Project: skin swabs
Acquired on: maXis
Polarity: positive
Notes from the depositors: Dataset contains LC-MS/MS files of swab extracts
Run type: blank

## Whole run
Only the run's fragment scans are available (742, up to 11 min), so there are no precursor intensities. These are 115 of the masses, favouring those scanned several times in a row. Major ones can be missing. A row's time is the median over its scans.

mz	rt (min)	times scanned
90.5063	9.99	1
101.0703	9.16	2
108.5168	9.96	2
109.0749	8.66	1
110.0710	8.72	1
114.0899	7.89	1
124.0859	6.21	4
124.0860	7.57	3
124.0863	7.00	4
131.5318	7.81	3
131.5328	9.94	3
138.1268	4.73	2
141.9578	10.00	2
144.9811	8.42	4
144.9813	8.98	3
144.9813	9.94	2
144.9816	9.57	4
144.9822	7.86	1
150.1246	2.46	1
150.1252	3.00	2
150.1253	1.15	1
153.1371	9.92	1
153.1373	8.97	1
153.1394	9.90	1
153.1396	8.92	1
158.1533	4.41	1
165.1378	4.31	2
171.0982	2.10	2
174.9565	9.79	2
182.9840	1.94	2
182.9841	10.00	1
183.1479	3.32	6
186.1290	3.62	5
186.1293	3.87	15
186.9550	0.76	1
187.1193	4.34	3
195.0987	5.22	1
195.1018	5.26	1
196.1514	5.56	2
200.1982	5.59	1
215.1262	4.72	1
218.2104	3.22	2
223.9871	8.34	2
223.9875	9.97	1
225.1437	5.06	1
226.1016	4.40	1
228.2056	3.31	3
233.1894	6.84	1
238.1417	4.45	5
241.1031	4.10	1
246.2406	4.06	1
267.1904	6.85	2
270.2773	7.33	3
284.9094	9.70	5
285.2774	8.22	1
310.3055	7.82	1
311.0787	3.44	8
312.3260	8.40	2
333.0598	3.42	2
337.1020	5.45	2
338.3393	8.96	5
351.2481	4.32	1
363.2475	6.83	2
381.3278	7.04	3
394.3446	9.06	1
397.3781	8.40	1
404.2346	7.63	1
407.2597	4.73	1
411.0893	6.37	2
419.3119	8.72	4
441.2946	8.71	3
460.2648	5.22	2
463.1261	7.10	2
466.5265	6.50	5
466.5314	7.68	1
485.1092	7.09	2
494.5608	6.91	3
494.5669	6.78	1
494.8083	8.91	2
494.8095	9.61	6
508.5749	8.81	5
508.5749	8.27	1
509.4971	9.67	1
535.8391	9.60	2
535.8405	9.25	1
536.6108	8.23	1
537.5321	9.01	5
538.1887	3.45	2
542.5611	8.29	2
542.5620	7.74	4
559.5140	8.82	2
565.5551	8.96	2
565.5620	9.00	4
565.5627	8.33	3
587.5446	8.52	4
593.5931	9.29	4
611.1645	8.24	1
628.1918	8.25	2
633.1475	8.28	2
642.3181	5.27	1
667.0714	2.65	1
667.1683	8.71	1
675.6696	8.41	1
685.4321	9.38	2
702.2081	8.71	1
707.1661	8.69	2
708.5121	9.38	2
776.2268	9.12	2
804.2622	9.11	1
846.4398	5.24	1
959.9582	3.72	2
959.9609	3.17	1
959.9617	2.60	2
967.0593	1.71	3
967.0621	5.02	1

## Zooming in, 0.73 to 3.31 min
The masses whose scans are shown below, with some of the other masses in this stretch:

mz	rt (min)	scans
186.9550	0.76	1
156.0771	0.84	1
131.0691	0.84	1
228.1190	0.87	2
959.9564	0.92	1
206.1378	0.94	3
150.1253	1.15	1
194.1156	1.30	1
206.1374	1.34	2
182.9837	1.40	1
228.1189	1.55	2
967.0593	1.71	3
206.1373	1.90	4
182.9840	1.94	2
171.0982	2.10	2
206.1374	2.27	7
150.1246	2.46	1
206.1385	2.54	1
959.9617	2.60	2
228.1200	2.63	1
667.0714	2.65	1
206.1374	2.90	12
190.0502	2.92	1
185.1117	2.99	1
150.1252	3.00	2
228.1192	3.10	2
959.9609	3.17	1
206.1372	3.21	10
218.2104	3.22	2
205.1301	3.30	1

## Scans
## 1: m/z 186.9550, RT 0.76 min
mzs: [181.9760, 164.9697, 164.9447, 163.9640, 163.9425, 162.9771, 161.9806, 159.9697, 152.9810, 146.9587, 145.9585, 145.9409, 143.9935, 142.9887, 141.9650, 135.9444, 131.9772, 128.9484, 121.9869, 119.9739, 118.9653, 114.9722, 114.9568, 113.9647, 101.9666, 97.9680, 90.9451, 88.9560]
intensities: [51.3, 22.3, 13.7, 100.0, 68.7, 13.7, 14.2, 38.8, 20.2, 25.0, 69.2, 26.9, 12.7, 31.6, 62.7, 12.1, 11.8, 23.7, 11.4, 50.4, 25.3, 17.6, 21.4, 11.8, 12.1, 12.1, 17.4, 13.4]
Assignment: Reads as inorganic or metal-containing ion. A better scan would help confirm this.

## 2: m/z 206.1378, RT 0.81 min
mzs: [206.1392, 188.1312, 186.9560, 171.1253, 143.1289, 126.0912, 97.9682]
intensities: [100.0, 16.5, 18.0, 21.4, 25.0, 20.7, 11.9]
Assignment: Ion formula probably C9H20NO4+.
Chance of each structure for C9H19NO4 [M+H]+:
18% Dexpanthenol, CC(C)(CO)C(O)C(=O)NCCCO
82% other
Fragment ions:
126.0912 C7H12NO+
206.1392 C9H20NO4+ (precursor)

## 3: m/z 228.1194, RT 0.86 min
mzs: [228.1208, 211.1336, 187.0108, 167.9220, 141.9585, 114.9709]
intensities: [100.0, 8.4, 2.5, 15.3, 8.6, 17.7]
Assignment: Ion formula probably C9H19NNaO4+. This ion alone may not settle the call.

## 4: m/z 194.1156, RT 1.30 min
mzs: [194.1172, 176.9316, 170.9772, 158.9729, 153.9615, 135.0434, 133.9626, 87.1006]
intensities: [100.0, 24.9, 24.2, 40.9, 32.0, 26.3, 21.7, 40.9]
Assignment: Ion formula probably C11H16NO2+. A better scan would help confirm this. Much of the strong signal is not assigned to this ion.

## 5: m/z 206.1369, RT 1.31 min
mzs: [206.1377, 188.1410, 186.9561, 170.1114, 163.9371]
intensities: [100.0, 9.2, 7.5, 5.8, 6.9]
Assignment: Composition C9H20NO4+; not identified further. A better scan would help confirm this.

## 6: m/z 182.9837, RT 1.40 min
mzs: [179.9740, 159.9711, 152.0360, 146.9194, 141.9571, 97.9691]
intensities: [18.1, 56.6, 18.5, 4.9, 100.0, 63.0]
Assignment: Reads as inorganic or metal-containing ion.

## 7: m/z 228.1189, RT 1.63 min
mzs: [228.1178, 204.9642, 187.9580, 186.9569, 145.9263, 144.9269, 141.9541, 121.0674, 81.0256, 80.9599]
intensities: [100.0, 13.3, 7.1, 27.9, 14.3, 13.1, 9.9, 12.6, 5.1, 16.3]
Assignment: Ion formula probably C9H19NNaO4+. This ion alone may not settle the call.

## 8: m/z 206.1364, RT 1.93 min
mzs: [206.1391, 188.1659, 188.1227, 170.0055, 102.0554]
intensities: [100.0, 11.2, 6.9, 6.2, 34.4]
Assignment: [M+H]+ of C9H19NO4; best candidate, uncertain: Dexpanthenol, CC(C)(CO)C(O)C(=O)NCCCO. A better scan would help confirm this.
Chance of each structure for C9H19NO4 [M+H]+:
59% Dexpanthenol, CC(C)(CO)C(O)C(=O)NCCCO
6% 2,4-dihydroxy-N-(3-hydroxypropyl)-2,3-dimethylbutanamide, CC(CO)C(C)(O)C(=O)NCCCO
35% other
Fragment ions:
102.0554 C4H8NO2+
206.1391 C9H20NO4+ (precursor)

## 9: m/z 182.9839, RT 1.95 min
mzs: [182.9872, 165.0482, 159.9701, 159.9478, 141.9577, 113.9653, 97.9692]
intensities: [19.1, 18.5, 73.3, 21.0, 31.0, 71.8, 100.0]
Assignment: Reads as inorganic or metal-containing ion.

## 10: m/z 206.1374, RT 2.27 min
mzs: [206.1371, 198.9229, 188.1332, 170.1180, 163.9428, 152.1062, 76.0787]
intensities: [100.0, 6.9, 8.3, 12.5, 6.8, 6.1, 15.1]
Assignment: Composition C9H20NO4+; not identified further. A better scan would help confirm this.

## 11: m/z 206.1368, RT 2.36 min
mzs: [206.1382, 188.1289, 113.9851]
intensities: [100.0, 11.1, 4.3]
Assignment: Ion C9H20NO4+, likely [M+H]+ of C9H19NO4; structure open. A better scan would help confirm this.
Chance of each structure for C9H19NO4 [M+H]+:
29% Dexpanthenol, CC(C)(CO)C(O)C(=O)NCCCO
17% CC(NCCCCCC(=O)O)C(O)O
9% CCCC(O)C1NC(CO)C(O)C1O
3% 6-(2,3-dihydroxypropylamino)hexanoic acid, O=C(O)CCCCCNCC(O)CO
42% other
Fragment ions:
188.1289 C9H18NO3+ loss of H2O
206.1382 C9H20NO4+ (precursor)

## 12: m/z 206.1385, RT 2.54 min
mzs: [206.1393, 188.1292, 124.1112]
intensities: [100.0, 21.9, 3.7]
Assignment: Ion C9H20NO4+, likely [M+H]+ of C9H19NO4; structure open. A better scan would help confirm this.
Chance of each structure for C9H19NO4 [M+H]+:
14% Dexpanthenol, CC(C)(CO)C(O)C(=O)NCCCO
12% 2-(hydroxymethyl)-6-propylpiperidine-3,4,5-triol, CCCC1NC(CO)C(O)C(O)C1O
9% CCCC(O)C1NC(CO)C(O)C1O
6% 2-propylazepane-3,4,5,6-tetrol, CCCC1NCC(O)C(O)C(O)C1O
59% other
Fragment ions:
124.1112 C8H14N+
188.1292 C9H18NO3+ loss of H2O
206.1393 C9H20NO4+ (precursor)

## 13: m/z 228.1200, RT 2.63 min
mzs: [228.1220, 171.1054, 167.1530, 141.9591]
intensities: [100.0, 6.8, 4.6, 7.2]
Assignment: Ion formula probably C11H18NO4+. A better scan would help confirm this.

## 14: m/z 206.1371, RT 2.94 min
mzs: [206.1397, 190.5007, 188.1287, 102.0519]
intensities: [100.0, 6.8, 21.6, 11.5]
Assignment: Ion C9H20NO4+, likely [M+H]+ of C9H19NO4; structure open. A better scan would help confirm this.
Chance of each structure for C9H19NO4 [M+H]+:
33% Dexpanthenol, CC(C)(CO)C(O)C(=O)NCCCO
67% other
Fragment ions:
188.1287 C9H18NO3+ loss of H2O
206.1397 C9H20NO4+ (precursor)

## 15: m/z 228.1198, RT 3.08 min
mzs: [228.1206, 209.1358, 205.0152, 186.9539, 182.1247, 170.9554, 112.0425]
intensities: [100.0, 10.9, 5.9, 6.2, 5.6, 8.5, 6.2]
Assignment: Composition C9H19NNaO4+; not identified further. This ion alone may not settle the call.

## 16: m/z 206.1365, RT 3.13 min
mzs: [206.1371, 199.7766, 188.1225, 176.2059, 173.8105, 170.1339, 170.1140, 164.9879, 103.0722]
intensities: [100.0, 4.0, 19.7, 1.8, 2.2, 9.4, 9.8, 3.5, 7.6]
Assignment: Ion formula probably C9H20NO4+. A better scan would help confirm this.

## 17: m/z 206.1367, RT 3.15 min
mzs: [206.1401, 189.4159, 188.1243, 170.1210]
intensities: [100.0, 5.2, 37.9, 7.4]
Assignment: Composition C9H20NO4+; not identified further. A better scan would help confirm this.

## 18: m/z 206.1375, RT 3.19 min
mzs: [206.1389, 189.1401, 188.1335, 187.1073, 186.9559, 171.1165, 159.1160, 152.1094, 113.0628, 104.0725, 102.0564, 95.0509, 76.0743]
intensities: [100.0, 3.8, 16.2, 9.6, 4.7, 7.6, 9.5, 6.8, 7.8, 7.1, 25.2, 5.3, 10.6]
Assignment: Tentatively Dexpanthenol, CC(C)(CO)C(O)C(=O)NCCCO or a related isomer (C9H19NO4, [M+H]+).

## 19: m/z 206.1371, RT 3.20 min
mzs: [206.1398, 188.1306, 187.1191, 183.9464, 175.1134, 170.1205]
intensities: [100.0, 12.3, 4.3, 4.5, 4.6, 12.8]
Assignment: Ion formula probably C9H20NO4+.

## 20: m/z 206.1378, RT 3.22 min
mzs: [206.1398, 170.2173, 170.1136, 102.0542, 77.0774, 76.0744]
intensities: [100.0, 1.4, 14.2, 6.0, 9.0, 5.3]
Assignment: Composition C9H20NO4+; not identified further.

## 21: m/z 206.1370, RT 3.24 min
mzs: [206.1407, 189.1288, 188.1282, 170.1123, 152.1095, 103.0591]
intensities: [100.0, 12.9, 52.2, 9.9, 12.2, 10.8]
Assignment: Ion C9H20NO4+, likely [M+H]+ of C9H19NO4; structure open.
Fragment ions:
188.1282 C9H18NO3+ loss of H2O
206.1407 C9H20NO4+ (precursor)

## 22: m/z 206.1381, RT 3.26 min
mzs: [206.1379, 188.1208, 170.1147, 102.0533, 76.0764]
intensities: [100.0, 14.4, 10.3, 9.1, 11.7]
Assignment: Composition C9H20NO4+; not identified further.

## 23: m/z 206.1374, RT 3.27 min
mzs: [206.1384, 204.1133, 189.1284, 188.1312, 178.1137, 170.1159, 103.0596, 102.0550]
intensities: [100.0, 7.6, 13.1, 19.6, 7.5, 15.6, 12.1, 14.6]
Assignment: Composition C9H20NO4+; not identified further. A better scan would help confirm this.

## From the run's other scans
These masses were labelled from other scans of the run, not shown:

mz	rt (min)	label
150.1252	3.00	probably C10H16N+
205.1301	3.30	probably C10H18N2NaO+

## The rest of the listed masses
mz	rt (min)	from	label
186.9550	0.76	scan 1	probably an inorganic or metal-containing ion
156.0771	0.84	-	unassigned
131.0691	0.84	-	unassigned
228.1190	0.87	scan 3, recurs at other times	tentatively C9H19NNaO4+ (perhaps background, or a peak's tail)
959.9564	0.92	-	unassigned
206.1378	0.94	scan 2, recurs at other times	tentatively C9H20NO4+ (perhaps background, or a peak's tail)
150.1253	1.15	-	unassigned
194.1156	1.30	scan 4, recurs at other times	tentatively C11H16NO2+ (the spectrum may be mixed) (perhaps background, or a peak's tail)
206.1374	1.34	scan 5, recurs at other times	probably C9H20NO4+ (perhaps background, or a peak's tail)
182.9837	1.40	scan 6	probably an inorganic or metal-containing ion
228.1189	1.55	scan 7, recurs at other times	tentatively C9H19NNaO4+ (perhaps background, or a peak's tail)
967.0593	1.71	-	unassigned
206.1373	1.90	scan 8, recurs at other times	tentatively Dexpanthenol, C9H19NO4 [M+H]+ (perhaps background, or a peak's tail)
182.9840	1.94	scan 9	probably an inorganic or metal-containing ion
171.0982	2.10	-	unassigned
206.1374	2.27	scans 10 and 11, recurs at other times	probably C9H19NO4 [M+H]+ (perhaps background, or a peak's tail)
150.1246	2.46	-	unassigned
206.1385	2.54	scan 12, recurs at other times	probably C9H19NO4 [M+H]+ (perhaps background, or a peak's tail)
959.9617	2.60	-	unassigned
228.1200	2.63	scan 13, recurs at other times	tentatively C11H18NO4+ (perhaps background, or a peak's tail)
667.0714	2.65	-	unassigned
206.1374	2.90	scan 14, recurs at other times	probably C9H19NO4 [M+H]+ (perhaps background, or a peak's tail)
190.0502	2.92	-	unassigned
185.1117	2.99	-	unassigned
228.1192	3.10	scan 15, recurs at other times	probably C9H19NNaO4+ (perhaps background, or a peak's tail)
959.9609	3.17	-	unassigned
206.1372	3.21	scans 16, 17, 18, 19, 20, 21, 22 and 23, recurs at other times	tentatively Dexpanthenol or an isomer, C9H19NO4 [M+H]+ (perhaps background, or a peak's tail)
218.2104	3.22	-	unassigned